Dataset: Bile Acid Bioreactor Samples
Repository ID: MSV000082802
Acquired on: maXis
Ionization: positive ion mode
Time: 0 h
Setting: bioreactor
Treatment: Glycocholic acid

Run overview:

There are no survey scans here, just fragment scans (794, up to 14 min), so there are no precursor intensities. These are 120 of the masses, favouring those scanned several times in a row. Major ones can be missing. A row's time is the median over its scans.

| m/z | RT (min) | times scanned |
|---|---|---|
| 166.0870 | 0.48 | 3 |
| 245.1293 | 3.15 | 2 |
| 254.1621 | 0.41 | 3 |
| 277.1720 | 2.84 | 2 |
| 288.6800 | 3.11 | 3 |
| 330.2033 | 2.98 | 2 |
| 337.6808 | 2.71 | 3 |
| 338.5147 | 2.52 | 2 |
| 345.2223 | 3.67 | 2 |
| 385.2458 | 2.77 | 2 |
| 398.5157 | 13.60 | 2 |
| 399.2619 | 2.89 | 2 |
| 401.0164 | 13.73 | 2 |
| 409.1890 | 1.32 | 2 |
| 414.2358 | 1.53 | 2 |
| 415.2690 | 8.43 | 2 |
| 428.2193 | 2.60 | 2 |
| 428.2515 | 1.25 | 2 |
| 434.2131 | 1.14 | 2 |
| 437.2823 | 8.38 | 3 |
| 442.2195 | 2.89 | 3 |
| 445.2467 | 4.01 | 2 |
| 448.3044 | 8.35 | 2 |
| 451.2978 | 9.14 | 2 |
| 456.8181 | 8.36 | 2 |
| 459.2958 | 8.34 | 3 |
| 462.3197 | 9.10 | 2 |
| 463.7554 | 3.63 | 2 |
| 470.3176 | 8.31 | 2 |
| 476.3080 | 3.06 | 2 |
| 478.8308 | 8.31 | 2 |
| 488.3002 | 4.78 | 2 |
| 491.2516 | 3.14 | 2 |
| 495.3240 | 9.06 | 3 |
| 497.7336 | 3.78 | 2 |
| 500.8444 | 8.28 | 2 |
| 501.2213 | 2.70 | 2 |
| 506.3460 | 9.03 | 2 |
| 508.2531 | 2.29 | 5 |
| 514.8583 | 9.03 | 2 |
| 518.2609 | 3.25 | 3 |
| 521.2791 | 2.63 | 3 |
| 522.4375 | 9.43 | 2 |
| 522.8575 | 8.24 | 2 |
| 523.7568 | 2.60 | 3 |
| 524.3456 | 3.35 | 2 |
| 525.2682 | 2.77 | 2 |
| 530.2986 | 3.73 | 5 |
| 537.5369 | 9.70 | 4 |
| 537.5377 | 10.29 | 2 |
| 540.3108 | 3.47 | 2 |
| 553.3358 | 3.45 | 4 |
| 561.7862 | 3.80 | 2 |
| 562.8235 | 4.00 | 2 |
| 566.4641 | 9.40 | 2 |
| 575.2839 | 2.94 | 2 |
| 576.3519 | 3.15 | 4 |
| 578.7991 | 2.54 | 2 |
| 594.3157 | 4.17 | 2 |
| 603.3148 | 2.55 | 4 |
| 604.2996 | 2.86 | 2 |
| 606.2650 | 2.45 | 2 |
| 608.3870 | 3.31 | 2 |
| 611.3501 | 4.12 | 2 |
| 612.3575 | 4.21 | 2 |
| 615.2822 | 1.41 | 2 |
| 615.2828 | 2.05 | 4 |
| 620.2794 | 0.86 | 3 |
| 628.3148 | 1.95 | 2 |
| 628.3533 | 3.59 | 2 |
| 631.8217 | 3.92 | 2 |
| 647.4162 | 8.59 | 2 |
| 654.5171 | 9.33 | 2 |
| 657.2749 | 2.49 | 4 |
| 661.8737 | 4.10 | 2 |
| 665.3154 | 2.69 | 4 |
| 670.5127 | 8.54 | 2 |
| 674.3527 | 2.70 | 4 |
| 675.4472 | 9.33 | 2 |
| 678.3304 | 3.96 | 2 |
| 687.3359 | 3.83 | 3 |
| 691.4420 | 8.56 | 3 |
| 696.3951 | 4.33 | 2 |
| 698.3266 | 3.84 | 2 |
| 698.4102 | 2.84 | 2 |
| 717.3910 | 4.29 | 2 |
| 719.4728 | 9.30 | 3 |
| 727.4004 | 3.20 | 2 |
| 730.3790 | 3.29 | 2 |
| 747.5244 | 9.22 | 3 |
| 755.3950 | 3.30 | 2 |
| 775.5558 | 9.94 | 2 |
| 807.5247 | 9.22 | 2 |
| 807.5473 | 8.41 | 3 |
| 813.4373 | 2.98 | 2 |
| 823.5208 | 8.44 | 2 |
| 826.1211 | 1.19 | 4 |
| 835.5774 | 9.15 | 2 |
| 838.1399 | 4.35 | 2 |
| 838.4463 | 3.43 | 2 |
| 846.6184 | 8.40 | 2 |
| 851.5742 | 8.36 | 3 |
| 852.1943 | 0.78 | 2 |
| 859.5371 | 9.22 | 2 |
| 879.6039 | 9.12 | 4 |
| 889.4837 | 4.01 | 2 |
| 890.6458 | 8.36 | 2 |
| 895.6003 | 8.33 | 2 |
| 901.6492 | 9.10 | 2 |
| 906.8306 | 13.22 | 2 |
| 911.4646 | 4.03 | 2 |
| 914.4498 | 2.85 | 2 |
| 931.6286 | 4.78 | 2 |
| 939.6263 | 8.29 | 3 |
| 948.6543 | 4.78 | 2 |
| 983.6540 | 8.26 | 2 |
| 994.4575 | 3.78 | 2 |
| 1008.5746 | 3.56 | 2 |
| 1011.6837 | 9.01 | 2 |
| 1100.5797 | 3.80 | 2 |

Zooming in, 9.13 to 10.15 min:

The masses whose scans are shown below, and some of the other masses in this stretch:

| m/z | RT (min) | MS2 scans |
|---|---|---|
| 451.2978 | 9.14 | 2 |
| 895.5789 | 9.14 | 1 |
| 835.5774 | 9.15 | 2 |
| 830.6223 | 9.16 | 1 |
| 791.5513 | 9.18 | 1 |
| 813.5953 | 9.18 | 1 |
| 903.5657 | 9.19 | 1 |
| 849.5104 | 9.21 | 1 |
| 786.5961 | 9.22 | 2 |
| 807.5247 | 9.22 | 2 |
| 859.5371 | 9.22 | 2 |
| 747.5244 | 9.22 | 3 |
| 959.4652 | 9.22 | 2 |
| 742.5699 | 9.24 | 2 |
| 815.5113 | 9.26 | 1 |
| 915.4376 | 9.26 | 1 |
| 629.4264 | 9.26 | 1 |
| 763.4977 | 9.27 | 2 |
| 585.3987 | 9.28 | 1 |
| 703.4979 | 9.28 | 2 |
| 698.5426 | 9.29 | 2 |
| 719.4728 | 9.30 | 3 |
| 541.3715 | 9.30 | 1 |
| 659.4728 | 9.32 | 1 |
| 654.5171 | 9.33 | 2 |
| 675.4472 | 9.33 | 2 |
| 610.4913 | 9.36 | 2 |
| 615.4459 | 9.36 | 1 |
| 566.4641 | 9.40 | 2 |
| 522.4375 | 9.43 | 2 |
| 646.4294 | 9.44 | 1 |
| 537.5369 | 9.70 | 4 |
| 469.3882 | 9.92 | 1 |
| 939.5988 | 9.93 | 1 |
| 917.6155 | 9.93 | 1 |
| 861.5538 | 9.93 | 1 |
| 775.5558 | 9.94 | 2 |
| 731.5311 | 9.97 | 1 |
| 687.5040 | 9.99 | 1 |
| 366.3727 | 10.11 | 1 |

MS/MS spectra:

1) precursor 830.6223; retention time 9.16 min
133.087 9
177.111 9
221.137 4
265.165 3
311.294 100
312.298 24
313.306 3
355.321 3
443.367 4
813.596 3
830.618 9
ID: [M+NH4]+ of C42H84O14; probably CCCCCCCCCCCCCCCCCC(=O)OCCOCCOCCOCCOCCOCCOCCOCCOCCOCCOCCOCCO or a near isomer. Likely class: Fatty Acyls.
Fragment ions:
- 830.618: C42H88NO14+ precursor
- 311.294: C20H39O2+
- 177.111: C8H17O4+
- 133.087: C6H13O3+

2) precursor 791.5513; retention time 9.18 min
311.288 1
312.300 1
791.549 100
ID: Ion formula C40H80NaO13+; adduct and structure open. Another ion of the same compound would help confirm this.

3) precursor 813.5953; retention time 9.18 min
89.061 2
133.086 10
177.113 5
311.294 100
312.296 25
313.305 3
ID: Appears at about the same time as scan 1, and together they fit one molecule, C42H84O14, as [M+NH4]+ there and [M+H]+ here. Tentatively CCCCCCCCCCCCCCCCCC(=O)OCCOCCOCCOCCOCCOCCOCCOCCOCCOCCOCCOCCO or a related isomer (C42H84O14, [M+H]+). Likely class: Fatty Acyls.
Fragment ions:
- 311.294: C20H39O2+
- 177.113: C8H17O4+
- 133.086: C6H13O3+

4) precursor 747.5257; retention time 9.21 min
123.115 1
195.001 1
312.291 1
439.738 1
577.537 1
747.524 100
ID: Ion formula C38H76NaO12+; adduct and structure open. Another ion of the same compound would help confirm this.

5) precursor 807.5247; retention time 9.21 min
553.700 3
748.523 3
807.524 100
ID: Ion formula C40H80KO13+; adduct and structure open. Another ion of the same compound would help confirm this.

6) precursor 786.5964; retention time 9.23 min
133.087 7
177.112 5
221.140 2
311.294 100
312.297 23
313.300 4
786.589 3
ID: Tentatively CCCCCCCCCCCCCCCCCC(=O)OCCOCCOCCOCCOCCOCCOCCOCCOCCOCCOCCO or a related isomer (C40H80O13, [M+NH4]+). Likely class: Fatty Acyls.
Fragment ions:
- 786.589: C40H84NO13+ precursor
- 311.294: C20H39O2+
- 177.112: C8H17O4+
- 133.087: C6H13O3+

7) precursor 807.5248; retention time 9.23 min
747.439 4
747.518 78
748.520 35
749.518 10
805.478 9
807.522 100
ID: Elutes with scan 6, and the two masses fit one molecule, C40H80O13, as [M+NH4]+ there and [M+K]+ here. So this ion is probably C40H80KO13+.

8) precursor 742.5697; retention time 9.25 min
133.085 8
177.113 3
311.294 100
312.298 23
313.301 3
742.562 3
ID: Tentatively CCCCCCCCCCCCCCCCCC(=O)OCCOCCOCCOCCOCCOCCOCCOCCOCCOCCO or a related isomer (C38H76O12, [M+NH4]+). Likely class: Fatty Acyls.
Fragment ions:
- 742.562: C38H80NO12+ precursor
- 311.294: C20H39O2+
- 133.085: C6H13O3+

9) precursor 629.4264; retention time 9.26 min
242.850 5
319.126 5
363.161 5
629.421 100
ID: Tentative composition C32H62NaO10+. This scan alone may not settle the call.

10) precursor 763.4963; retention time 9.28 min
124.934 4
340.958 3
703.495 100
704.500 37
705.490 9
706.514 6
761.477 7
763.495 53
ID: Appears at about the same time as scan 8, and together they fit one molecule, C38H76O12, as [M+NH4]+ there and [M+K]+ here. The ion is then C38H76KO12+.

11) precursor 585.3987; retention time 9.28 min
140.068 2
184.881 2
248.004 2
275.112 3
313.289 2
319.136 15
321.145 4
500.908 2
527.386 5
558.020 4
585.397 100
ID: Tentatively CCCCCCCCCCCCCCCCCC(=O)OCCOCCOCCOCCOCCOCC(=O)O or a related isomer (C30H58O9, [M+Na]+). Likely class: Carboxylic acids and derivatives. This scan alone may not settle the call.
Fragment ions:
- 585.397: C30H58NaO9+ precursor
- 527.386: C28H56NaO7+ (C2H2O2 lost)

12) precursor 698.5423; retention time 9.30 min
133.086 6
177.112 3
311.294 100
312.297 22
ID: [M+NH4]+ of C36H72O11; probably CCCCCCCCCCCCCCCCCC(=O)OCCOCCOCCOCCOCCOCCOCCOCCOCCO or a near isomer. Likely class: Fatty Acyls.
Fragment ions:
- 311.294: C20H39O2+
- 133.086: C6H13O3+

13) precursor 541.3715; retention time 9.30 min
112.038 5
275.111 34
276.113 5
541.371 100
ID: [M+Na]+ of C28H54O8; probably CCCCCCCCCCCCCCCCCC(=O)OCCOCCOCCOCCOCC(=O)O or a near isomer. Likely class: Carboxylic acids and derivatives. This scan alone may not settle the call.

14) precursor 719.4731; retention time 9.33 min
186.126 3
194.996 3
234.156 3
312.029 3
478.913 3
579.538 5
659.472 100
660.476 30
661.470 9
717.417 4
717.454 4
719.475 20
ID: Appears at about the same time as scan 12, and the two masses fit one molecule, C36H72O11, as [M+NH4]+ there and [M+K]+ here. So this ion is probably C36H72KO11+.

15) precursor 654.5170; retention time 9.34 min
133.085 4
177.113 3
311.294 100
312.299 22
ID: [M+NH4]+ of C34H68O10; probably CCCCCCCCCCCCCCCCCC(=O)OCCOCCOCCOCCOCCOCCOCCOCCO or a near isomer. Likely class: Fatty Acyls.
Fragment ions:
- 311.294: C20H39O2+

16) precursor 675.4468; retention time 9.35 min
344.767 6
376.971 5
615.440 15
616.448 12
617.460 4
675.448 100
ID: Elutes with scan 15, and together they fit one molecule, C34H68O10, as [M+NH4]+ there and [M+K]+ here. That would make the ion C34H68KO10+.

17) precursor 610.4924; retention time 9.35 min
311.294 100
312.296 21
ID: Tentatively CCCCCCCCCCCCCCCCCC(=O)OCCOCCOCCOCCOCCOCCOCCO or a related isomer (C32H64O9, [M+NH4]+). Likely class: Fatty Acyls.
Fragment ions:
- 311.294: C20H39O2+

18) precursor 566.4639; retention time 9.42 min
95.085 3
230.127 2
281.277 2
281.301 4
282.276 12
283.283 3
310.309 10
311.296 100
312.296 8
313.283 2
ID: Tentatively CCCCCCCCCCCCCCCCCC(=O)OCCOCCOCCOCCOCCOCCO or a related isomer (C30H60O8, [M+NH4]+). Likely class: Fatty Acyls.
Fragment ions:
- 311.296: C20H39O2+
- 310.309: C20H40NO+
- 282.276: C18H36NO+

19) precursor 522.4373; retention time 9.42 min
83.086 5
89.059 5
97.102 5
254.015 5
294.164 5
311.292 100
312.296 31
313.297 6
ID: Ion formula C28H60NO7+; adduct and structure open. Much of the strong signal is not assigned to this ion.

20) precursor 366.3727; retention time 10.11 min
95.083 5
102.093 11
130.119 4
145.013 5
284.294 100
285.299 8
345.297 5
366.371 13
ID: [M+H]+ of C24H47NO; probably N-cyclohexyloctadecanamide, CCCCCCCCCCCCCCCCCC(=O)NC1CCCCC1 or a near isomer. Likely class: Fatty Acyls.
Fragment ions:
- 366.371: C24H48NO+ precursor
- 284.294: C18H38NO+ (C6H10 lost)
- 102.093: C5H12NO+

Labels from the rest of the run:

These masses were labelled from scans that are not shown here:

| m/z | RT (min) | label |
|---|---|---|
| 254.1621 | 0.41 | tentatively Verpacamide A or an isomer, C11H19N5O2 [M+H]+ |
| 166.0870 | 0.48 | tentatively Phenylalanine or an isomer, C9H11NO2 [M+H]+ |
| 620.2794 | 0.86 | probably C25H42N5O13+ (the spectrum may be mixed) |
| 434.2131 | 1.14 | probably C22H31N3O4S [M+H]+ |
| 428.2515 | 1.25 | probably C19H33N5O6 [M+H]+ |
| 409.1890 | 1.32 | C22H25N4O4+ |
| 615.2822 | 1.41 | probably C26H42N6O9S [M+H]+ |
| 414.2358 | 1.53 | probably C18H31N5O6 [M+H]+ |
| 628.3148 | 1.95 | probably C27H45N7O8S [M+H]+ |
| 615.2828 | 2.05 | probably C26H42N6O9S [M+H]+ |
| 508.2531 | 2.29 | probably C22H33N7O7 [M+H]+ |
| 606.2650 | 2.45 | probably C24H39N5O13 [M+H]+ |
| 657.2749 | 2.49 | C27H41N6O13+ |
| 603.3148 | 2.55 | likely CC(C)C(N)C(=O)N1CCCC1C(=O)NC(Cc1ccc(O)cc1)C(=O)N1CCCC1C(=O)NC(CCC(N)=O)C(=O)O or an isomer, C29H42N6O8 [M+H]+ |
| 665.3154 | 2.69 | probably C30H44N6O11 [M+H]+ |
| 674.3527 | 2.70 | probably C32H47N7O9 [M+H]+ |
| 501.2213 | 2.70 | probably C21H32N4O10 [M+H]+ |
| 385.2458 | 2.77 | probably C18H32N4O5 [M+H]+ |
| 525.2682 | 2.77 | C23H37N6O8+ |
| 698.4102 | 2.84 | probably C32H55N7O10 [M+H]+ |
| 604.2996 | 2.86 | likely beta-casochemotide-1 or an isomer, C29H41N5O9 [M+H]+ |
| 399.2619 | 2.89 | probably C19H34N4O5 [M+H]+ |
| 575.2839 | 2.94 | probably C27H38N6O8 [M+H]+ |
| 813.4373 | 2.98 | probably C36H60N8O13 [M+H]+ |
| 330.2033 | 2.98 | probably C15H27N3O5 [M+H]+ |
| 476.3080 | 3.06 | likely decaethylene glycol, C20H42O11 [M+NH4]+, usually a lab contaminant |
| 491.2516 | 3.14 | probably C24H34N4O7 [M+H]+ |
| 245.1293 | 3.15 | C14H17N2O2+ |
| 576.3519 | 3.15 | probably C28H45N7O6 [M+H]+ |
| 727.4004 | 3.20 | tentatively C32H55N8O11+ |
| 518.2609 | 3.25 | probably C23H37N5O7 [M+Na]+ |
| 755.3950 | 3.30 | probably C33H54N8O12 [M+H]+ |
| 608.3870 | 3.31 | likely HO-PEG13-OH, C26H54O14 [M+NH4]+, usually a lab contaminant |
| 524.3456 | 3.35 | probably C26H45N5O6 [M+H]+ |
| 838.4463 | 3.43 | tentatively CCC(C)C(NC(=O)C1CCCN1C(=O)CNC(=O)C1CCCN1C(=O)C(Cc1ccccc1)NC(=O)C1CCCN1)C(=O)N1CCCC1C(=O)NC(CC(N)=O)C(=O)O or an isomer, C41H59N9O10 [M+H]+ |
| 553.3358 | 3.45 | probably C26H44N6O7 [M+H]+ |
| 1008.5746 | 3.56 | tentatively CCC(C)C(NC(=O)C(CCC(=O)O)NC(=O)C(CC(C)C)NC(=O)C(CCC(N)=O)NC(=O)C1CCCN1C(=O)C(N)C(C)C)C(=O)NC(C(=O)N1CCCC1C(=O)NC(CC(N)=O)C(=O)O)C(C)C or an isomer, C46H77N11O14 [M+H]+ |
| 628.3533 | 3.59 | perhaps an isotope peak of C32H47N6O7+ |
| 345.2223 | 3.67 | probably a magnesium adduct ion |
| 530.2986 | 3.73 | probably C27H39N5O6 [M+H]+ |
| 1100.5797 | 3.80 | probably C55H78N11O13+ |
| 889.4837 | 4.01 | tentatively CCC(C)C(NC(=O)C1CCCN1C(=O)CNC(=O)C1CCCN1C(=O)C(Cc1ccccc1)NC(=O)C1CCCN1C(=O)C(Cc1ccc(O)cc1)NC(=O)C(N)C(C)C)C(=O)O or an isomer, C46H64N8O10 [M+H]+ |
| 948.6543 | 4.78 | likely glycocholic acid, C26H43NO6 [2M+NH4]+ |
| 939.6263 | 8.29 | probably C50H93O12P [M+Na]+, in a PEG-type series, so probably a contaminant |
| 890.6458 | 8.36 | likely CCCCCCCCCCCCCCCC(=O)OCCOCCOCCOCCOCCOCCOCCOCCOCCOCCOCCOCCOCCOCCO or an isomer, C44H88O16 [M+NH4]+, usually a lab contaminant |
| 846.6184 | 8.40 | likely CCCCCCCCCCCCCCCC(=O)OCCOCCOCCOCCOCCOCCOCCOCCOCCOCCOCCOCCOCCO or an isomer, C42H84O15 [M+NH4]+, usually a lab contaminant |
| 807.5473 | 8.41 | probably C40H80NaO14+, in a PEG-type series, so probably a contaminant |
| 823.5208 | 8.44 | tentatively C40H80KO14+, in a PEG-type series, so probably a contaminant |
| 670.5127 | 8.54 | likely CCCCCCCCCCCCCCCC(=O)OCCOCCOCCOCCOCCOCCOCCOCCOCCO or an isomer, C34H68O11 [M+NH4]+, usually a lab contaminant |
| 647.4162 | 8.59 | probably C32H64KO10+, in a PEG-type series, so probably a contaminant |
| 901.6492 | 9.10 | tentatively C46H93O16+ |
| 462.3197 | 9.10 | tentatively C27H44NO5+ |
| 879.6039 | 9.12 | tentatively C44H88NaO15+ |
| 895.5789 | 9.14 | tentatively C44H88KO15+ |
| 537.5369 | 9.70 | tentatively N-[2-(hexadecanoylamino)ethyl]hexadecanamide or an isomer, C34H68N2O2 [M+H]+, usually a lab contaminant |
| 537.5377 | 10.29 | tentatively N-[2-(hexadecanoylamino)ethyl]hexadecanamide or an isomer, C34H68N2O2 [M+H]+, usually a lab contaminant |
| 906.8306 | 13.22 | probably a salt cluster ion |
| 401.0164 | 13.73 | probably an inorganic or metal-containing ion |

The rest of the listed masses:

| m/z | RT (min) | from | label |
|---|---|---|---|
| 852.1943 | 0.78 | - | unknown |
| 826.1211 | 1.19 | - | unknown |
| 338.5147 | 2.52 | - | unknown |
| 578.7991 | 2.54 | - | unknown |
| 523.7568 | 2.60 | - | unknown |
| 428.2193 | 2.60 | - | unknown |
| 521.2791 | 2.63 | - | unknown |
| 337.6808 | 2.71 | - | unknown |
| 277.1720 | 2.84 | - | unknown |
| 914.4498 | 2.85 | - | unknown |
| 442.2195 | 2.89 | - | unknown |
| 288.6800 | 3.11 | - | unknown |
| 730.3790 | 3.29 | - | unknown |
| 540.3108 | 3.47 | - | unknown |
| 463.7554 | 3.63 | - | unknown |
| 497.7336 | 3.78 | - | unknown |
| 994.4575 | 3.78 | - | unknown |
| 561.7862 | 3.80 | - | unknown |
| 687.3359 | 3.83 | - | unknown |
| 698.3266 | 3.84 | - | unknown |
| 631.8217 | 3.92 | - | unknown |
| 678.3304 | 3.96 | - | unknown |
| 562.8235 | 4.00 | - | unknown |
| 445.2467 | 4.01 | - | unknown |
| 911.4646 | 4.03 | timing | probably [M+Na]+ of the molecule that gives 889.4837 (C46H64N8O10) |
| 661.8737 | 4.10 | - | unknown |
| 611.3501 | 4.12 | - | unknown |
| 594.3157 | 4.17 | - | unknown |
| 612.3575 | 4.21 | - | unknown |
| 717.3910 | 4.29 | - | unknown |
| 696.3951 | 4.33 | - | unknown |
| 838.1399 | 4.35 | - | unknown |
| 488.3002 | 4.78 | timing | probably [M+Na]+ of the molecule that gives 948.6543 (likely glycocholic acid) |
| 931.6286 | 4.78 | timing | probably [2M+H]+ of the molecule that gives 948.6543 (likely glycocholic acid) |
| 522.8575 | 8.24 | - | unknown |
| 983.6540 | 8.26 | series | probably a PEG-type polymer or detergent, in a series 44.026 Da apart in neutral mass |
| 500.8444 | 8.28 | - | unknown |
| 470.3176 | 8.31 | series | probably a PEG-type polymer or detergent, in a series 44.026 Da apart in neutral mass |
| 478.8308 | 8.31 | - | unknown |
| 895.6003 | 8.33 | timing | probably [M+Na]+ of the molecule that gives 890.6458 (C44H88O16), usually a lab contaminant |
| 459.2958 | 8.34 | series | probably a PEG-type polymer or detergent, in a series 44.026 Da apart in neutral mass |
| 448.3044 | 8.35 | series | probably a PEG-type polymer or detergent, in a series 44.026 Da apart in neutral mass |
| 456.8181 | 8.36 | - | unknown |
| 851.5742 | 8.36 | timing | probably [M+Na]+ of the molecule that gives 846.6184 (C42H84O15), usually a lab contaminant |
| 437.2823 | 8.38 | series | probably a PEG-type polymer or detergent, in a series 44.026 Da apart in neutral mass |
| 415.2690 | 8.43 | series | probably a PEG-type polymer or detergent, in a series 44.026 Da apart in neutral mass |
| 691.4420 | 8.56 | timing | probably [M+K]+ of the molecule that gives 670.5127 (C34H68O11), usually a lab contaminant |
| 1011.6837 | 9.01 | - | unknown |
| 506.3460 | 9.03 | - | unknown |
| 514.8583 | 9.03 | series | probably a PEG-type polymer or detergent, in a series 44.026 Da apart in neutral mass |
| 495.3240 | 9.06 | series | probably a PEG-type polymer or detergent, in a series 44.026 Da apart in neutral mass |
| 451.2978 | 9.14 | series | probably a PEG-type polymer or detergent, in a series 44.026 Da apart in neutral mass |
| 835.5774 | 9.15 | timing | probably [M+Na]+ of the molecule that gives 830.6223 (C42H84O14), usually a lab contaminant |
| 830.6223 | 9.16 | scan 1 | likely CCCCCCCCCCCCCCCCCC(=O)OCCOCCOCCOCCOCCOCCOCCOCCOCCOCCOCCOCCO or an isomer, C42H84O14 [M+NH4]+, usually a lab contaminant |
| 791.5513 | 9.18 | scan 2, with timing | probably [M+Na]+ of the molecule that gives 786.5961 (C40H80O13), usually a lab contaminant |
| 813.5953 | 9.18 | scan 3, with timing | probably [M+H]+ of the molecule that gives 830.6223 (C42H84O14), usually a lab contaminant |
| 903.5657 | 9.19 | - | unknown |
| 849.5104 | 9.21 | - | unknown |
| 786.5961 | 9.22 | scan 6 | tentatively CCCCCCCCCCCCCCCCCC(=O)OCCOCCOCCOCCOCCOCCOCCOCCOCCOCCOCCO or an isomer, C40H80O13 [M+NH4]+, usually a lab contaminant |
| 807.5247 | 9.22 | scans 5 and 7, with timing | probably [M+K]+ of the molecule that gives 786.5961 (C40H80O13), usually a lab contaminant |
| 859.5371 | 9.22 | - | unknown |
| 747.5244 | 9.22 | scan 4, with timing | probably [M+Na]+ of the molecule that gives 742.5699 (C38H76O12), usually a lab contaminant |
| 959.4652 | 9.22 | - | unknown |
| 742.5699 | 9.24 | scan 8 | tentatively CCCCCCCCCCCCCCCCCC(=O)OCCOCCOCCOCCOCCOCCOCCOCCOCCOCCO or an isomer, C38H76O12 [M+NH4]+, usually a lab contaminant |
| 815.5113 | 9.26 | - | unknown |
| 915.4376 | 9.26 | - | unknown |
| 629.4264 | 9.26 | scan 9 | tentatively C32H62NaO10+ |
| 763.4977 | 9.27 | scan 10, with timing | probably [M+K]+ of the molecule that gives 742.5699 (C38H76O12), usually a lab contaminant |
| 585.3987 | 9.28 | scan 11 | tentatively CCCCCCCCCCCCCCCCCC(=O)OCCOCCOCCOCCOCCOCC(=O)O or an isomer, C30H58O9 [M+Na]+, usually a lab contaminant |
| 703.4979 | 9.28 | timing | probably [M+Na]+ of the molecule that gives 698.5426 (C36H72O11), usually a lab contaminant |
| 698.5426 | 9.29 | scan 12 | likely CCCCCCCCCCCCCCCCCC(=O)OCCOCCOCCOCCOCCOCCOCCOCCOCCO or an isomer, C36H72O11 [M+NH4]+, usually a lab contaminant |
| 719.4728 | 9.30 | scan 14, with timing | probably [M+K]+ of the molecule that gives 698.5426 (C36H72O11), usually a lab contaminant |
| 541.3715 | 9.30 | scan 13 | likely CCCCCCCCCCCCCCCCCC(=O)OCCOCCOCCOCCOCC(=O)O or an isomer, C28H54O8 [M+Na]+, usually a lab contaminant |
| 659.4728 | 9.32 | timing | probably [M+Na]+ of the molecule that gives 654.5171 (C34H68O10), usually a lab contaminant |
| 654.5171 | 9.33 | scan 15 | likely CCCCCCCCCCCCCCCCCC(=O)OCCOCCOCCOCCOCCOCCOCCOCCO or an isomer, C34H68O10 [M+NH4]+, usually a lab contaminant |
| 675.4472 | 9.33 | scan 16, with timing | probably [M+K]+ of the molecule that gives 654.5171 (C34H68O10), usually a lab contaminant |
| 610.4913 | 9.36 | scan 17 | tentatively CCCCCCCCCCCCCCCCCC(=O)OCCOCCOCCOCCOCCOCCOCCO or an isomer, C32H64O9 [M+NH4]+, usually a lab contaminant |
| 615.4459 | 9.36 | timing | probably [M+Na]+ of the molecule that gives 610.4913 (tentatively CCCCCCCCCCCCCCCCCC(=O)OCCOCCOCCOCCOCCOCCOCCO or an isomer), usually a lab contaminant |
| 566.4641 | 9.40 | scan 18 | tentatively CCCCCCCCCCCCCCCCCC(=O)OCCOCCOCCOCCOCCOCCO or an isomer, C30H60O8 [M+NH4]+, usually a lab contaminant |
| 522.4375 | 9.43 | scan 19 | probably C28H60NO7+ (the spectrum may be mixed), in a PEG-type series, so probably a contaminant |
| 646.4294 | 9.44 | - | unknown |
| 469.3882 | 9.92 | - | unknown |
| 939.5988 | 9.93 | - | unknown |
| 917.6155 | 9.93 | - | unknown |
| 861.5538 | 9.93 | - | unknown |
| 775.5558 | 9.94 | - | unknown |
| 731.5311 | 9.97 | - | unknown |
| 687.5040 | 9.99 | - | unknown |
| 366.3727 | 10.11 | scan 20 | likely N-cyclohexyloctadecanamide or an isomer, C24H47NO [M+H]+, usually a lab contaminant |
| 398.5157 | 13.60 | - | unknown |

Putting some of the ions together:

- At 4.01 min, 2 masses probably come from one molecule, tentatively CCC(C)C(NC(=O)C1CCCN1C(=O)CNC(=O)C1CCCN1C(=O)C(Cc1ccccc1)NC(=O)C1CCCN1C(=O)C(Cc1ccc(O)cc1)NC(=O)C(N)C(C)C)C(=O)O or an isomer (C46H64N8O10): 889.4837 [M+H]+ and 911.4646 [M+Na]+.
- At 4.78 min, 3 masses probably come from one molecule, likely glycocholic acid (C26H43NO6): 948.6543 [2M+NH4]+, 488.3002 [M+Na]+ and 931.6286 [2M+H]+.
- At 8.36 min, 2 masses probably come from one molecule, likely CCCCCCCCCCCCCCCC(=O)OCCOCCOCCOCCOCCOCCOCCOCCOCCOCCOCCOCCOCCOCCO or an isomer (C44H88O16), usually a lab contaminant: 890.6458 [M+NH4]+ and 895.6003 [M+Na]+.
- At 8.40 min, 2 masses probably come from one molecule, likely CCCCCCCCCCCCCCCC(=O)OCCOCCOCCOCCOCCOCCOCCOCCOCCOCCOCCOCCOCCO or an isomer (C42H84O15), usually a lab contaminant: 846.6184 [M+NH4]+ and 851.5742 [M+Na]+.
- At 8.54 min, 2 masses probably come from one molecule, likely CCCCCCCCCCCCCCCC(=O)OCCOCCOCCOCCOCCOCCOCCOCCOCCO or an isomer (C34H68O11), usually a lab contaminant: 670.5127 [M+NH4]+ and 691.4420 [M+K]+.
- At 9.16 min, 3 masses probably come from one molecule, likely CCCCCCCCCCCCCCCCCC(=O)OCCOCCOCCOCCOCCOCCOCCOCCOCCOCCOCCOCCO or an isomer (C42H84O14), usually a lab contaminant: 830.6223 [M+NH4]+, 813.5953 [M+H]+ and 835.5774 [M+Na]+.
- At 9.22 min, 3 masses probably come from one molecule, tentatively CCCCCCCCCCCCCCCCCC(=O)OCCOCCOCCOCCOCCOCCOCCOCCOCCOCCOCCO or an isomer (C40H80O13), usually a lab contaminant: 786.5961 [M+NH4]+, 791.5513 [M+Na]+ and 807.5247 [M+K]+.
- At 9.24 min, 3 masses probably come from one molecule, tentatively CCCCCCCCCCCCCCCCCC(=O)OCCOCCOCCOCCOCCOCCOCCOCCOCCOCCO or an isomer (C38H76O12), usually a lab contaminant: 742.5699 [M+NH4]+, 747.5244 [M+Na]+ and 763.4977 [M+K]+.
- At 9.29 min, 3 masses probably come from one molecule, likely CCCCCCCCCCCCCCCCCC(=O)OCCOCCOCCOCCOCCOCCOCCOCCOCCO or an isomer (C36H72O11), usually a lab contaminant: 698.5426 [M+NH4]+, 703.4979 [M+Na]+ and 719.4728 [M+K]+.
- At 9.33 min, 3 masses probably come from one molecule, likely CCCCCCCCCCCCCCCCCC(=O)OCCOCCOCCOCCOCCOCCOCCOCCO or an isomer (C34H68O10), usually a lab contaminant: 654.5171 [M+NH4]+, 659.4728 [M+Na]+ and 675.4472 [M+K]+.
- At 9.36 min, 2 masses probably come from one molecule, tentatively CCCCCCCCCCCCCCCCCC(=O)OCCOCCOCCOCCOCCOCCOCCO or an isomer (C32H64O9), usually a lab contaminant: 610.4913 [M+NH4]+ and 615.4459 [M+Na]+.